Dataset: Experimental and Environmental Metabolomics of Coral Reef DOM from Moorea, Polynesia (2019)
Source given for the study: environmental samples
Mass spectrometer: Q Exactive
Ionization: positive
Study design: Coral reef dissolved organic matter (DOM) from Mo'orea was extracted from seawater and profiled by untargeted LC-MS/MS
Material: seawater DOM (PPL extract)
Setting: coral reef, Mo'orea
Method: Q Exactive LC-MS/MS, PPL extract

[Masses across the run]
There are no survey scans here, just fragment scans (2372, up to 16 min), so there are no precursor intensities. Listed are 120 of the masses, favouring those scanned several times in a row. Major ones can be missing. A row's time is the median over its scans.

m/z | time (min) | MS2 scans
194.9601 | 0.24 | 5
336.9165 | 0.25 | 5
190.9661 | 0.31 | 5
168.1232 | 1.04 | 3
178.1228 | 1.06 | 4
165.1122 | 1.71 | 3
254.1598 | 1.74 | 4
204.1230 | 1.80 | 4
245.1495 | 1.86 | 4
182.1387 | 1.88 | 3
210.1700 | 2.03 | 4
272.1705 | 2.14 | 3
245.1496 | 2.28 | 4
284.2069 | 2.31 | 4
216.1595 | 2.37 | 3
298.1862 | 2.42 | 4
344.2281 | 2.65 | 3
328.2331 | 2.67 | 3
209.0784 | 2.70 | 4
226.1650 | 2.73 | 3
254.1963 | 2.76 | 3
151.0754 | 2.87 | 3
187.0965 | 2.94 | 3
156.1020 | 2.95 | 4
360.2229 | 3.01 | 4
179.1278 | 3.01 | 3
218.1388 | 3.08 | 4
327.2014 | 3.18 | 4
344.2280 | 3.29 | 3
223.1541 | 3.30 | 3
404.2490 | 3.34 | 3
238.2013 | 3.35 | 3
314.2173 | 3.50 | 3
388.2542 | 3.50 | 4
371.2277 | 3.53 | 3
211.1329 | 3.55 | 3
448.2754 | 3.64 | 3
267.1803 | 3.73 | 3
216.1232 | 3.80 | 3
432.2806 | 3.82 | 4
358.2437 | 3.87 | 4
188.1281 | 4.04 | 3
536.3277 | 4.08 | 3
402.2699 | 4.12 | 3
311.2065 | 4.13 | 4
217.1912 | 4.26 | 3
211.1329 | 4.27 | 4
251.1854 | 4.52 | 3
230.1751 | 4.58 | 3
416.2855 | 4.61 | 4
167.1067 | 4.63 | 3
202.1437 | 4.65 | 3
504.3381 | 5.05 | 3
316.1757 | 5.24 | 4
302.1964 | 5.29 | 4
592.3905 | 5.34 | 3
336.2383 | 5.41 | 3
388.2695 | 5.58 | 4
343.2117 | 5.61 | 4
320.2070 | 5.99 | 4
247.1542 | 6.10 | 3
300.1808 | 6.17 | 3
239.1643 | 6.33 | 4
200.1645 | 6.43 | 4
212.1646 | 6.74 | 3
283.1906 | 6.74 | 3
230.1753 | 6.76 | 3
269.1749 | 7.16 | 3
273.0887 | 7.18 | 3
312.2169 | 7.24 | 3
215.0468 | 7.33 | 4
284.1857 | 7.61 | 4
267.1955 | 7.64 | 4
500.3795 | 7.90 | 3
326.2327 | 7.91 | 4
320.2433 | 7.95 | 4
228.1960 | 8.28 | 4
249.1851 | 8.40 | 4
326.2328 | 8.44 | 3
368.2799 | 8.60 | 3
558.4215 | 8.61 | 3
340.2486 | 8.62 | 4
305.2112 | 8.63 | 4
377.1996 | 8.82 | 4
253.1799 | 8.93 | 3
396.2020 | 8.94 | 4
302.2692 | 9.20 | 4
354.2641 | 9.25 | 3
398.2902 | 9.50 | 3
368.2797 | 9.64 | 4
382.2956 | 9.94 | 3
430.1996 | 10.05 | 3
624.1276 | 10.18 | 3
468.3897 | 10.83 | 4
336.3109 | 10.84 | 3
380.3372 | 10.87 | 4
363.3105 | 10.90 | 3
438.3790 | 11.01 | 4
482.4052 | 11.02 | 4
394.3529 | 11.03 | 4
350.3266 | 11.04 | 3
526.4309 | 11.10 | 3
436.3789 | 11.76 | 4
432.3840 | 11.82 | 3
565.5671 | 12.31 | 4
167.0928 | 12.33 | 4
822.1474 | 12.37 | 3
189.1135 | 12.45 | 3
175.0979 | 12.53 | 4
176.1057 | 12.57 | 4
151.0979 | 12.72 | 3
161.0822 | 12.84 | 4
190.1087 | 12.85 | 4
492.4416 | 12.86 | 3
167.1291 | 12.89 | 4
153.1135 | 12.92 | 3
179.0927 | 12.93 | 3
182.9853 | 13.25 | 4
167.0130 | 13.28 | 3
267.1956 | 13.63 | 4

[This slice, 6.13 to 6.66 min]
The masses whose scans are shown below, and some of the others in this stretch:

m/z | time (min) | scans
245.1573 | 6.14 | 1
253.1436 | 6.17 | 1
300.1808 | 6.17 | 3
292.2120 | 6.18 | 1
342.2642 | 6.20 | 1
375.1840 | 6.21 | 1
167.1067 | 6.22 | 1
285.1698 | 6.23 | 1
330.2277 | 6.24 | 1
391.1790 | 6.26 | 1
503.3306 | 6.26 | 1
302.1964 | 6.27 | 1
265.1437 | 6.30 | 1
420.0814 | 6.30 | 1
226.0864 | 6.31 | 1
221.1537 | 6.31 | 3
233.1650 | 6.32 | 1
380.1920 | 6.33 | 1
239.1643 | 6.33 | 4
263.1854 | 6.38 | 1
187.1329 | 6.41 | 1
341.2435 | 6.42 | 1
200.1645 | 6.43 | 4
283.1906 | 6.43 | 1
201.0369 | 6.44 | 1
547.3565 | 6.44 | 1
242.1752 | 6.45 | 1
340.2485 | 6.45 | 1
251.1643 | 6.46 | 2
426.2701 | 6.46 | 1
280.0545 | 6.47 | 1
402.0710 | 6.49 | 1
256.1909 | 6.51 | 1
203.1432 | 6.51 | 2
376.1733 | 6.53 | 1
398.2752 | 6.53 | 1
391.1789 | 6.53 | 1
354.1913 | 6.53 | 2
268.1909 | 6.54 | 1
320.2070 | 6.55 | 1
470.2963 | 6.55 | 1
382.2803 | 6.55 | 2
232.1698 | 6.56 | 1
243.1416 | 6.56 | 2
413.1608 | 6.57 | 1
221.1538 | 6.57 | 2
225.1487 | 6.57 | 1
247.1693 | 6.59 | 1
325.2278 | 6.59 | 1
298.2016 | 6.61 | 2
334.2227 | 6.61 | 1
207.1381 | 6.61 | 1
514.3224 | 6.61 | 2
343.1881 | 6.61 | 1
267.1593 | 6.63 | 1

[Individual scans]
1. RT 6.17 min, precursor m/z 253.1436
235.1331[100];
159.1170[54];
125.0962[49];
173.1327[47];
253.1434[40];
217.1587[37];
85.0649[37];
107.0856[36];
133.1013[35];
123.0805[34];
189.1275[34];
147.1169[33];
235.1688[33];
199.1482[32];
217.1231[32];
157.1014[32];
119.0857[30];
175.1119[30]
Likely formula C14H20O4 ([M+H]+, ion C14H21O4+).
Ranked candidates for C14H20O4 [M+H]+:
CC1=COC2OC3(C)CCC4CCCC1C42OO3 (0.06)
CC1(O)CCC23COC4CC2(C)C(=O)CC1C3O4 (0.04)
Talaperoxide d, CC1(C)CCC(=O)C2(C)OOC3CC12CCC3=O (0.03)
CC1CCC2CC(=O)OC3OC4(C)CCC1C23O4 (0.03)
other (0.84)
Fragment ions:
85.0649 C5H9O+
107.0856 C8H11+
119.0857 C9H11+
123.0805 C8H11O+
125.0962 C8H13O+
133.1013 C10H13+
147.1169 C11H15+
157.1014 C12H13+
159.1170 C12H15+ (loss of C2H6O4)
173.1327 C13H17+ (loss of CH4O4)
175.1119 C12H15O+ (loss of C2H6O3)
189.1275 C13H17O+ (loss of CH2O2 + H2O)
217.1231 C14H17O2+ (loss of 2 H2O)
235.1331 C14H19O3+ (loss of H2O)
253.1434 precursor

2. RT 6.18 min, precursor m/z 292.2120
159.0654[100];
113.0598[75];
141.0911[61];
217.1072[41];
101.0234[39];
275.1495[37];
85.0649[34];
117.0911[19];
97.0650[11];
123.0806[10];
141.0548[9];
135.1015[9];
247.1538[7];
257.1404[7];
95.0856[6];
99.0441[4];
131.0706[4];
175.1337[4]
Ion formula probably C14H30NO5+. This scan alone may not settle the call.
Fragment ions:
85.0649 C5H9O+
95.0856 C7H11+
97.0650 C6H9O+
99.0441 C5H7O2+
101.0234 C4H5O3+
113.0598 C6H9O2+
117.0911 C6H13O2+
123.0806 C8H11O+
131.0706 C6H11O3+
135.1015 C6H15O3+
141.0548 C7H9O3+
141.0911 C8H13O2+
159.0654 C7H11O4+
175.1337 C9H19O3+
247.1538 C12H23O5+ (loss of C2H7N)

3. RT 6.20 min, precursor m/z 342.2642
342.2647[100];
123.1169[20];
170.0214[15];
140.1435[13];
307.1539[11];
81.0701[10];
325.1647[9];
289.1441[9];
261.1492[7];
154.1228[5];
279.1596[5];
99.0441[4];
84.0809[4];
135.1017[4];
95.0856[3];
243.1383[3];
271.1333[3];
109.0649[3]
Ion formula C19H36NO4+; adduct and structure open.
Fragment ions:
81.0701 C6H9+
84.0809 C5H10N+
95.0856 C7H11+
99.0441 C5H7O2+
109.0649 C7H9O+
123.1169 C9H15+
135.1017 C6H15O3+
140.1435 C9H18N+
154.1228 C9H16NO+
342.2647 precursor

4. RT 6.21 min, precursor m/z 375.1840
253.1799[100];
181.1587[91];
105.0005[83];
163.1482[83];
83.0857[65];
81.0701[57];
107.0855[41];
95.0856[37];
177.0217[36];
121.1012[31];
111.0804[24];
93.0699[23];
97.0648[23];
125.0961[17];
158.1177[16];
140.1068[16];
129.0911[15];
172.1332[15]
Fragments with one fitting formula: 172.1332 C9H18NO2+, 163.1482 C12H19+, 158.1177 C8H16NO2+, 140.1068 C8H14NO+, 129.0911 C7H13O2+, 125.0961 C8H13O+, 121.1012 C9H13+, 111.0804 C7H11O+, 107.0855 C8H11+, 97.0648 C6H9O+, 95.0856 C7H11+, 93.0699 C7H9+, 83.0857 C6H11+, 81.0701 C6H9+.

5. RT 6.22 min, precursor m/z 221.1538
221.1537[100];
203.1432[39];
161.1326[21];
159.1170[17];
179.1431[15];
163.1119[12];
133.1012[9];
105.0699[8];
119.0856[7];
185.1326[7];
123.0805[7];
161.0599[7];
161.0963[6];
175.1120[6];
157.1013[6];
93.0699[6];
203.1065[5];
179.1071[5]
Ion formula C14H21O2+; adduct and structure open.
Fragment ions:
93.0699 C7H9+
105.0699 C8H9+
119.0856 C9H11+
123.0805 C8H11O+ (loss of C6H10O)
133.1012 C10H13+ (loss of C4H8O2)
157.1013 C12H13+
159.1170 C12H15+ (loss of C2H6O2)
161.0963 C11H13O+ (loss of C3H8O)
161.1326 C12H17+ (loss of C2H4O2)
163.1119 C11H15O+ (loss of C3H6O)
175.1120 C12H15O+ (loss of C2H6O)
179.1071 C11H15O2+ (loss of C3H6)
179.1431 C12H19O+ (loss of C2H2O)
185.1326 C14H17+ (loss of 2 H2O)
203.1432 C14H19O+ (loss of H2O)
221.1537 precursor

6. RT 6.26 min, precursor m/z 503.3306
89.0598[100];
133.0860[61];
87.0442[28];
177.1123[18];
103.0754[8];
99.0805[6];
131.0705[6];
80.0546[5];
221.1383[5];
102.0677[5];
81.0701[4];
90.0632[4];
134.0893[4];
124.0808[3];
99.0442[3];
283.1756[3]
Fragments with one fitting formula: 133.0860 C6H13O3+, 131.0705 C6H11O3+, 103.0754 C5H11O2+, 99.0805 C6H11O+, 89.0598 C4H9O2+, 87.0442 C4H7O2+.

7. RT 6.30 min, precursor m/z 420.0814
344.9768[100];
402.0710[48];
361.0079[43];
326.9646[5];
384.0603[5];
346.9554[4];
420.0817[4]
Neutral losses: H2O to 402.0710, C3H9N to 361.0079.

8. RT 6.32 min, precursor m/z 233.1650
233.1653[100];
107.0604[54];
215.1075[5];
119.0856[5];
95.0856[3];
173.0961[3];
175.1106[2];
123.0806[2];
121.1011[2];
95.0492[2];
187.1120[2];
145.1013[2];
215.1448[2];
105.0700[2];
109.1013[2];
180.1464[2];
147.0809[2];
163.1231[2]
Ion formula probably C14H21N2O+.
Fragment ions:
95.0492 C6H7O+
95.0856 C7H11+
107.0604 C6H7N2+
119.0856 C9H11+
121.1011 C9H13+
123.0806 C8H11O+
173.0961 C12H13O+ (loss of C2H8N2)
233.1653 precursor

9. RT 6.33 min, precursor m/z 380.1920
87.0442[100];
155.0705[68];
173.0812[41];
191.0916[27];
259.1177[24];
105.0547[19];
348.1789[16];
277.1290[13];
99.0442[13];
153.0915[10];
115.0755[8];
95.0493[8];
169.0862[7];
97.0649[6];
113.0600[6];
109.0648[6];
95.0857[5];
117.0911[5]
Tentatively CC(O)CC(=O)OC(C)CC(=O)OC(C)CC(=O)OC(C)CC(=O)O or a related isomer (C16H26O9, [M+NH4]+). Likely class: Carboxylic acids and derivatives.
Ranked candidates for C16H26O9 [M+NH4]+:
CC(O)CC(=O)OC(C)CC(=O)OC(C)CC(=O)OC(C)CC(=O)O (0.33)
other (0.67)
Fragment ions:
87.0442 C4H7O2+
95.0493 C6H7O+
95.0857 C7H11+
97.0649 C6H9O+
99.0442 C5H7O2+
105.0547 C4H9O3+
109.0648 C7H9O+
113.0600 C6H9O2+
115.0755 C6H11O2+
117.0911 C6H13O2+
153.0915 C9H13O2+
155.0705 C8H11O3+
169.0862 C9H13O3+
173.0812 C8H13O4+
191.0916 C8H15O5+
259.1177 C12H19O6+
277.1290 C12H21O7+

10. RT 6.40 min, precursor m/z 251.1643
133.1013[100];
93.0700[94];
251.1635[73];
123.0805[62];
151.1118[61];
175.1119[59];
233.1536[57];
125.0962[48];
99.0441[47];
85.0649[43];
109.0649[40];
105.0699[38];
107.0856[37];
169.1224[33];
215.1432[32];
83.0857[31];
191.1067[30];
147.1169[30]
Level 3: related to the [M+H-2H2O]+ ion of Dihydroartemisinin, CC1CCC2C(C)C(O)OC3OC4(C)CCC1C32OO4, with +H2 (+2.0157 Da). Ion formula C15H23O3+. The link is tentative.
Fragment ions:
83.0857 C6H11+
85.0649 C5H9O+
93.0700 C7H9+
105.0699 C8H9+
107.0856 C8H11+
109.0649 C7H9O+
123.0805 C8H11O+
125.0962 C8H13O+
133.1013 C10H13+
147.1169 C11H15+
151.1118 C10H15O+
175.1119 C12H15O+ (loss of C3H8O2)
191.1067 C12H15O2+ (loss of C3H8O)
215.1432 C15H19O+ (loss of 2 H2O)
233.1536 C15H21O2+ (loss of H2O)
251.1635 precursor

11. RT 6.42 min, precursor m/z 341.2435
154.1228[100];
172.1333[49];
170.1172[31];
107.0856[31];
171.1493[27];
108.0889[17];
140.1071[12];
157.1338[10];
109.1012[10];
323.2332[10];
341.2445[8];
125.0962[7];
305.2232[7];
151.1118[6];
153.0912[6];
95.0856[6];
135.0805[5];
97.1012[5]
Likely formula C18H32N2O4 ([M+H]+, ion C18H33N2O4+).
Fragment ions:
95.0856 C7H11+
97.1012 C7H13+
107.0856 C8H11+
109.1012 C8H13+
125.0962 C8H13O+
135.0805 C9H11O+
140.1071 C8H14NO+
151.1118 C10H15O+
153.0912 C9H13O2+
154.1228 C9H16NO+
157.1338 C8H17N2O+
170.1172 C9H16NO2+
171.1493 C9H19N2O+
172.1333 C9H18NO2+
305.2232 C18H29N2O2+ (loss of 2 H2O)
323.2332 C18H31N2O3+ (loss of H2O)
341.2445 precursor

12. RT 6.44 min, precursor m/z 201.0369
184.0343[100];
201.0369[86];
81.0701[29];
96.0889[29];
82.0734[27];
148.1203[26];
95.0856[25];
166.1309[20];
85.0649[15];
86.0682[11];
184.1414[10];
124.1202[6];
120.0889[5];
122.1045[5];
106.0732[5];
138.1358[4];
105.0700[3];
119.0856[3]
Ion formula C12H9OS+; adduct and structure open. This scan alone may not settle the call.

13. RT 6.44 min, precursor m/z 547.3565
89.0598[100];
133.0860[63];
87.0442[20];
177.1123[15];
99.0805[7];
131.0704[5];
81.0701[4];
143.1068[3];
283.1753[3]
Fragments with one fitting formula: 133.0860 C6H13O3+, 99.0805 C6H11O+, 89.0598 C4H9O2+, 87.0442 C4H7O2+.

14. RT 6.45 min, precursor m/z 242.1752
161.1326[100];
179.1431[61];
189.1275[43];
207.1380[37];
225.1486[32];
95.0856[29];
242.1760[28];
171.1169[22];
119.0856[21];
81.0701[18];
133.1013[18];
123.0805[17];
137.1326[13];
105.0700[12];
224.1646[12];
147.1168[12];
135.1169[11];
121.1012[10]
Ion formula C13H24NO3+; adduct and structure open.
Fragment ions:
81.0701 C6H9+
95.0856 C7H11+
105.0700 C8H9+
119.0856 C9H11+
121.1012 C9H13+
123.0805 C8H11O+
133.1013 C10H13+
135.1169 C10H15+
137.1326 C10H17+
147.1168 C11H15+
161.1326 C12H17+
171.1169 C13H15+
179.1431 C12H19O+ (loss of CH5NO2)
189.1275 C13H17O+ (loss of 2 H2O + NH3)
207.1380 C13H19O2+ (loss of H2O + NH3)
224.1646 C13H22NO2+ (loss of H2O)
225.1486 C13H21O3+ (loss of NH3)
242.1760 precursor

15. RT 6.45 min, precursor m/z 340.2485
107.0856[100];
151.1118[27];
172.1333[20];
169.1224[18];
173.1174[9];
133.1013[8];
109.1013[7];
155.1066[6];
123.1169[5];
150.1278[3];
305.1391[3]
Ion formula C19H34NO4+; adduct and structure open.
Fragment ions:
107.0856 C8H11+
109.1013 C8H13+
123.1169 C9H15+
133.1013 C10H13+
151.1118 C10H15O+
155.1066 C9H15O2+
169.1224 C10H17O2+
172.1333 C9H18NO2+
173.1174 C9H17O3+

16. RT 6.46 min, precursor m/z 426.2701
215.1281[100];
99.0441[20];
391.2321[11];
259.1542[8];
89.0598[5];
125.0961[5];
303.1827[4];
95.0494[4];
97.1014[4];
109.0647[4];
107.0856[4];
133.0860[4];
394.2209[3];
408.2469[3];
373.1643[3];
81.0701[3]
Likely formula C19H36O9 ([M+NH4]+, ion C19H40NO9+).
Ranked candidates for C19H36O9 [M+NH4]+:
O=C(O)CCCCCCCC(=O)OCCOCCOCCOCCOCCO (in silico) (0.16)
other (0.84)
Fragment ions:
89.0598 C4H9O2+
95.0494 C6H7O+
97.1014 C7H13+
99.0441 C5H7O2+
107.0856 C8H11+
109.0647 C7H9O+
125.0961 C8H13O+
215.1281 C11H19O4+
391.2321 C19H35O8+ (loss of H2O + NH3)

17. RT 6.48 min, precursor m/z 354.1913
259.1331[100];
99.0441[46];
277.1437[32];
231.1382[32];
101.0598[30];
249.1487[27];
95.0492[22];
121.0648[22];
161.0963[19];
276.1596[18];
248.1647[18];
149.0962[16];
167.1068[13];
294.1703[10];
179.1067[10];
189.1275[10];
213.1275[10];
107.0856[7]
Ion formula C18H28NO6+; adduct and structure open.
Fragment ions:
95.0492 C6H7O+
99.0441 C5H7O2+
101.0598 C5H9O2+
107.0856 C8H11+
121.0648 C8H9O+
149.0962 C10H13O+
161.0963 C11H13O+
167.1068 C10H15O2+
179.1067 C11H15O2+
189.1275 C13H17O+
213.1275 C15H17O+
231.1382 C15H19O2+
248.1647 C15H22NO2+
249.1487 C15H21O3+
259.1331 C16H19O3+
276.1596 C16H22NO3+ (loss of C2H6O3)
277.1437 C16H21O4+ (loss of C2H7NO2)
294.1703 C16H24NO4+ (loss of C2H4O2)

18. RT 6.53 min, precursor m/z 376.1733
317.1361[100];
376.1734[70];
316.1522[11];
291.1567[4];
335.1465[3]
Ion formula probably C18H27NNaO6+. Another ion of the same compound would help confirm this.
Fragment ions:
291.1567 C15H24NaO4+ (loss of C3H3NO2)
316.1522 C16H23NNaO4+ (loss of C2H4O2)
317.1361 C16H22NaO5+ (loss of C2H5NO)
376.1734 precursor

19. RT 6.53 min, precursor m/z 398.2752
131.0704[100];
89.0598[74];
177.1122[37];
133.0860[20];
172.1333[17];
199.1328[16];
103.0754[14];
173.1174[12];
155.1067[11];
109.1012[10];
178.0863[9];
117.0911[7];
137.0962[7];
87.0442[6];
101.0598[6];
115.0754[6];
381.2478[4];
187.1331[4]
Likely formula C18H36O8 ([M+NH4]+, ion C18H40NO8+).
Fragment ions:
87.0442 C4H7O2+
89.0598 C4H9O2+
101.0598 C5H9O2+
103.0754 C5H11O2+
109.1012 C8H13+
115.0754 C6H11O2+
117.0911 C6H13O2+
131.0704 C6H11O3+
133.0860 C6H13O3+
137.0962 C9H13O+
155.1067 C9H15O2+
172.1333 C9H18NO2+
173.1174 C9H17O3+
177.1122 C8H17O4+
178.0863 C10H12NO2+
187.1331 C10H19O3+
199.1328 C11H19O3+
381.2478 C18H37O8+ (loss of NH3)

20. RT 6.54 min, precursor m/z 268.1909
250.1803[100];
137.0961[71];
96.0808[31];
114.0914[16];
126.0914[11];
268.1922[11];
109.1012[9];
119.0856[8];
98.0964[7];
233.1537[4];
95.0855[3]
Ion formula C15H26NO3+; adduct and structure open.
Ranked candidates for C15H25NO3 [M+H]+:
2-[1-[(2-oxoazepan-1-yl)methyl]cyclohexyl]acetic acid, O=C(O)CC1(CN2CCCCCC2=O)CCCCC1 (0.15)
other (0.85)
Fragment ions:
96.0808 C6H10N+
98.0964 C6H12N+
109.1012 C8H13+
114.0914 C6H12NO+
119.0856 C9H11+
126.0914 C7H12NO+
137.0961 C9H13O+
250.1803 C15H24NO2+ (loss of H2O)
268.1922 precursor

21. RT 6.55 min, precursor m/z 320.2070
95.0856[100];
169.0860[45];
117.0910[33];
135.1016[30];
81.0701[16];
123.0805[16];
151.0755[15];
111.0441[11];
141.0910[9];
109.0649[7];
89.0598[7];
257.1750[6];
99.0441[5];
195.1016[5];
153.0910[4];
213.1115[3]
Ion formula C15H30NO6+; adduct and structure open.
Fragment ions:
81.0701 C6H9+
89.0598 C4H9O2+
95.0856 C7H11+
99.0441 C5H7O2+
109.0649 C7H9O+
111.0441 C6H7O2+
117.0910 C6H13O2+
123.0805 C8H11O+
135.1016 C6H15O3+
141.0910 C8H13O2+
151.0755 C9H11O2+
169.0860 C9H13O3+
257.1750 C14H25O4+ (loss of CH5NO2)

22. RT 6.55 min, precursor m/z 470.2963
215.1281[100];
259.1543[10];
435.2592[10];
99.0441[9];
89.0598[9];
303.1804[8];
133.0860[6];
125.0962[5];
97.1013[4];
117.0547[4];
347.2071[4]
Likely formula C21H40O10 ([M+NH4]+, ion C21H44NO10+).
Ranked candidates for C21H40O10 [M+NH4]+:
O=C(O)CCCCCCCC(=O)OCCOCCOCCOCCOCCOCCO (in silico) (0.19)
other (0.81)
Fragment ions:
89.0598 C4H9O2+
99.0441 C5H7O2+
125.0962 C8H13O+
133.0860 C6H13O3+
215.1281 C11H19O4+
435.2592 C21H39O9+ (loss of H2O + NH3)

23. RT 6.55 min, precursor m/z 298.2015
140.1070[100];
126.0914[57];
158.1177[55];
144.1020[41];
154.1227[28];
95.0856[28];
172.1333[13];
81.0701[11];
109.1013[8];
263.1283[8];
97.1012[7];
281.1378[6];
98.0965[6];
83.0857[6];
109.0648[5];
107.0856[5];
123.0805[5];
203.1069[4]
Ion formula C16H28NO4+; adduct and structure open.
Fragment ions:
81.0701 C6H9+
83.0857 C6H11+
95.0856 C7H11+
97.1012 C7H13+
98.0965 C6H12N+
107.0856 C8H11+
109.0648 C7H9O+
109.1013 C8H13+
123.0805 C8H11O+
126.0914 C7H12NO+
140.1070 C8H14NO+
144.1020 C7H14NO2+
154.1227 C9H16NO+
158.1177 C8H16NO2+
172.1333 C9H18NO2+
203.1069 C13H15O2+

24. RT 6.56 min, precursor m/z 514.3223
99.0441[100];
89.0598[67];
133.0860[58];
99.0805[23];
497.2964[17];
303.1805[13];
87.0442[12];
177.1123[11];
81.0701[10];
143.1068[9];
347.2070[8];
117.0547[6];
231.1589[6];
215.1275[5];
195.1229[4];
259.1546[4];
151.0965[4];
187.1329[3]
Likely formula C23H44O11 ([M+NH4]+, ion C23H48NO11+).
Fragment ions:
81.0701 C6H9+
87.0442 C4H7O2+
89.0598 C4H9O2+
99.0441 C5H7O2+
99.0805 C6H11O+
117.0547 C5H9O3+
133.0860 C6H13O3+
143.1068 C8H15O2+
177.1123 C8H17O4+
195.1229 C8H19O5+
215.1275 C11H19O4+
231.1589 C12H23O4+
259.1546 C13H23O5+
497.2964 C23H45O11+ (loss of NH3)

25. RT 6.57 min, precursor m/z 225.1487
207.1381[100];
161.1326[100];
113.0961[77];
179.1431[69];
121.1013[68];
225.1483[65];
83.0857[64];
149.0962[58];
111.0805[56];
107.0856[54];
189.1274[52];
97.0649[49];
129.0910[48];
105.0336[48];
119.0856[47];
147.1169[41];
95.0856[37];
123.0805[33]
Ion formula C13H21O3+; adduct and structure open.
Fragment ions:
83.0857 C6H11+
95.0856 C7H11+
97.0649 C6H9O+
105.0336 C7H5O+
107.0856 C8H11+
111.0805 C7H11O+
113.0961 C7H13O+
119.0856 C9H11+
121.1013 C9H13+
123.0805 C8H11O+
129.0910 C7H13O2+ (loss of C6H8O)
147.1169 C11H15+ (loss of C2H6O3)
149.0962 C10H13O+ (loss of C3H8O2)
161.1326 C12H17+ (loss of CH2O2 + H2O)
179.1431 C12H19O+ (loss of CH2O2)
189.1274 C13H17O+ (loss of 2 H2O)
207.1381 C13H19O2+ (loss of H2O)
225.1483 precursor

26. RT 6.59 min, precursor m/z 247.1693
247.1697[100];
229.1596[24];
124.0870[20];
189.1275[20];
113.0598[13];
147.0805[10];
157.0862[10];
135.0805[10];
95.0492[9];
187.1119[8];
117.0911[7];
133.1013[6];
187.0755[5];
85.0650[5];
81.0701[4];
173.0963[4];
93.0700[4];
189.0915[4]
Ion formula C16H23O2+; adduct and structure open.
Fragment ions:
81.0701 C6H9+
85.0650 C5H9O+
93.0700 C7H9+
95.0492 C6H7O+
113.0598 C6H9O2+
117.0911 C6H13O2+
133.1013 C10H13+
135.0805 C9H11O+
147.0805 C10H11O+
173.0963 C12H13O+ (loss of C4H10O)
187.1119 C13H15O+ (loss of C3H8O)
189.0915 C12H13O2+ (loss of C4H10)
189.1275 C13H17O+ (loss of C3H6O)
229.1596 C16H21O+ (loss of H2O)
247.1697 precursor

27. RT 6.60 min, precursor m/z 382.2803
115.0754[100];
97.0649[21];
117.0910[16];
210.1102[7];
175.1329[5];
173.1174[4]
Likely formula C18H36O7 ([M+NH4]+, ion C18H40NO7+). Likely class: Organooxygen compounds.
Ranked candidates for C18H36O7 [M+NH4]+:
CC(O)COC(C)COC(C)COC(C)COC(C)COCC1CO1 (in silico) (0.07)
CC(O)COC(C)COCC(C)OCC(C)OCC1COC(C)(C)O1 (0.04)
CC(=O)COCC(C)OCC(C)OCC(C)OCC(C)OCC(C)O (in silico) (0.03)
other (0.86)
Fragment ions:
97.0649 C6H9O+
115.0754 C6H11O2+
117.0910 C6H13O2+
175.1329 C9H19O3+

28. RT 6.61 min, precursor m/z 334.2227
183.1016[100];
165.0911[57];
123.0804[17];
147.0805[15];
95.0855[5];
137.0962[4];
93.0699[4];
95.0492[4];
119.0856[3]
Ion formula C16H32NO6+; adduct and structure open.
Fragment ions:
95.0855 C7H11+
123.0804 C8H11O+
137.0962 C9H13O+
147.0805 C10H11O+
165.0911 C10H13O2+
183.1016 C10H15O3+

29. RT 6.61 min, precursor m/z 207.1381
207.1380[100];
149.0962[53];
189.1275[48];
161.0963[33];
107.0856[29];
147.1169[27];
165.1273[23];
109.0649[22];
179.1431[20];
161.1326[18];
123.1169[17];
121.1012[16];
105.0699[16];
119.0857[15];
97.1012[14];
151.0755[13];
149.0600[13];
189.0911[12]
Ion formula C13H19O2+; adduct and structure open. May be an in-source fragment.
Fragment ions:
97.1012 C7H13+
105.0699 C8H9+
107.0856 C8H11+
109.0649 C7H9O+ (loss of C6H10O)
119.0857 C9H11+ (loss of C4H8O2)
121.1012 C9H13+ (loss of C4H6O2)
123.1169 C9H15+ (loss of C4H4O2)
147.1169 C11H15+ (loss of C2H4O2)
149.0600 C9H9O2+ (loss of C4H10)
149.0962 C10H13O+ (loss of C3H6O)
151.0755 C9H11O2+ (loss of C4H8)
161.0963 C11H13O+ (loss of C2H6O)
161.1326 C12H17+ (loss of CH2O2)
165.1273 C11H17O+ (loss of C2H2O)
179.1431 C12H19O+ (loss of CO)
189.1275 C13H17O+ (loss of H2O)
207.1380 precursor

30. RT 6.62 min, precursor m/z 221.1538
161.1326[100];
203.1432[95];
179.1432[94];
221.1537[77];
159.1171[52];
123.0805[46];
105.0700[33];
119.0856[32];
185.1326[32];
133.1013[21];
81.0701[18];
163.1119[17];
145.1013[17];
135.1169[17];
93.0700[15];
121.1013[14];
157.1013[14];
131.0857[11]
Ion formula C14H21O2+; adduct and structure open. May be an in-source fragment.
Fragment ions:
81.0701 C6H9+
93.0700 C7H9+
105.0700 C8H9+
119.0856 C9H11+
121.1013 C9H13+
123.0805 C8H11O+ (loss of C6H10O)
131.0857 C10H11+ (loss of C4H10O2)
133.1013 C10H13+ (loss of C4H8O2)
135.1169 C10H15+ (loss of C4H6O2)
145.1013 C11H13+ (loss of C3H8O2)
157.1013 C12H13+
159.1171 C12H15+ (loss of C2H6O2)
161.1326 C12H17+ (loss of C2H4O2)
163.1119 C11H15O+ (loss of C3H6O)
179.1432 C12H19O+ (loss of C2H2O)
185.1326 C14H17+ (loss of 2 H2O)
203.1432 C14H19O+ (loss of H2O)
221.1537 precursor

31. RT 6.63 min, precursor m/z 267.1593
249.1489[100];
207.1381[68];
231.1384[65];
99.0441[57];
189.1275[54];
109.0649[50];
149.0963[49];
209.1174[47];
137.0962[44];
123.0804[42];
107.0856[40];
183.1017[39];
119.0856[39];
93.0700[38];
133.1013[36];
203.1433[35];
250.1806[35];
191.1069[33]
Ion formula C15H23O4+; adduct and structure open.
Fragment ions:
93.0700 C7H9+
99.0441 C5H7O2+
107.0856 C8H11+
109.0649 C7H9O+
119.0856 C9H11+
123.0804 C8H11O+
133.1013 C10H13+
137.0962 C9H13O+
149.0963 C10H13O+
183.1017 C10H15O3+ (loss of C5H8O)
189.1275 C13H17O+ (loss of C2H6O3)
191.1069 C12H15O2+ (loss of C3H8O2)
203.1433 C14H19O+ (loss of CH2O2 + H2O)
207.1381 C13H19O2+ (loss of C2H4O2)
209.1174 C12H17O3+ (loss of C3H6O)
231.1384 C15H19O2+ (loss of 2 H2O)
249.1489 C15H21O3+ (loss of H2O)

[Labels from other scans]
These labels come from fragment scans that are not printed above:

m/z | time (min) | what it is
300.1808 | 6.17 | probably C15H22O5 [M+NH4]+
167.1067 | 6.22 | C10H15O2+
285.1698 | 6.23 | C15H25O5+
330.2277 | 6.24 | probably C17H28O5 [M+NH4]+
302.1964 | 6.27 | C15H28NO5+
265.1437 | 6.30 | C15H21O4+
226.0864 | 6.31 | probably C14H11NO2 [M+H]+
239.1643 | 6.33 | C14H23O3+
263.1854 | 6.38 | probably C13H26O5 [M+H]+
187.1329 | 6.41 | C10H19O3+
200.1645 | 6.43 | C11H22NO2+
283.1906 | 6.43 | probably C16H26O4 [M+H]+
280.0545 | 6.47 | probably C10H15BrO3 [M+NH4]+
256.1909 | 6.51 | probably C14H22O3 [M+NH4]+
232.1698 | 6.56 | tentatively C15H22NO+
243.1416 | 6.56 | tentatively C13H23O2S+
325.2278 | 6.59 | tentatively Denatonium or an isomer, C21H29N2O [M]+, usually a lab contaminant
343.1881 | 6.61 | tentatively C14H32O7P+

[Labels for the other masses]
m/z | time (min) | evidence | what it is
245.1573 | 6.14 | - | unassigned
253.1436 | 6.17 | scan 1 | probably C14H20O4 [M+H]+
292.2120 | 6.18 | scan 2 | tentatively C14H30NO5+
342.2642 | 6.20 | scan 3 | C19H36NO4+
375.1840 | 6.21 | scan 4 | unassigned
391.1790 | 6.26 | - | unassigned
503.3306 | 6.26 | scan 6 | unassigned
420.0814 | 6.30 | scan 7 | unassigned
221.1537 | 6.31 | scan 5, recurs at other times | C14H21O2+ (perhaps background, or a peak's tail)
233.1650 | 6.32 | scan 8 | tentatively C14H21N2O+
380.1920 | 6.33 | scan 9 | tentatively CC(O)CC(=O)OC(C)CC(=O)OC(C)CC(=O)OC(C)CC(=O)O or an isomer, C16H26O9 [M+NH4]+
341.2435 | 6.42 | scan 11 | probably C18H32N2O4 [M+H]+
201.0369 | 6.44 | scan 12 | probably C12H9OS+
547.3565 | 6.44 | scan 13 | unassigned
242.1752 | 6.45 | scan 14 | C13H24NO3+
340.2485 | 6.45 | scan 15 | C19H34NO4+
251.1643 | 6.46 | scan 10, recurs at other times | C15H23O3+ (perhaps background, or a peak's tail)
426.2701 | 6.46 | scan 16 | probably C19H36O9 [M+NH4]+, in a PEG-type series, so probably a contaminant
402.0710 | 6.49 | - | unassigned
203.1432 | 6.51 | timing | probably [M+H-2H2O]+ of the molecule that gives 256.1909 (C14H22O3)
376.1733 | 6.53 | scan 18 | tentatively C18H27NNaO6+
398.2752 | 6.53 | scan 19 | probably C18H36O8 [M+NH4]+
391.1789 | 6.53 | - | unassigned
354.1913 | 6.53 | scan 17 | C18H28NO6+
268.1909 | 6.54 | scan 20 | C15H26NO3+
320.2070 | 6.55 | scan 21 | C15H30NO6+
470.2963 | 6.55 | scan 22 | probably C21H40O10 [M+NH4]+, in a PEG-type series, so probably a contaminant
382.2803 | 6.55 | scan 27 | probably C18H36O7 [M+NH4]+
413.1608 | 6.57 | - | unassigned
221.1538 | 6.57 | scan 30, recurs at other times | C14H21O2+ (perhaps background, or a peak's tail)
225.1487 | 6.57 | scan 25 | C13H21O3+
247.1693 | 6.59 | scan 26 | C16H23O2+
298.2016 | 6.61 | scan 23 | C16H28NO4+
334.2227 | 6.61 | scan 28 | C16H32NO6+
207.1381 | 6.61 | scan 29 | C13H19O2+
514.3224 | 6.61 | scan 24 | probably C23H44O11 [M+NH4]+, in a PEG-type series, so probably a contaminant
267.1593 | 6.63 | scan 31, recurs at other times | C15H23O4+ (perhaps background, or a peak's tail)

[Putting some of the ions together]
- At 6.51 min, 2 masses probably come from one molecule, C14H22O3: 256.1909 [M+NH4]+ and 203.1432 [M+H-2H2O]+.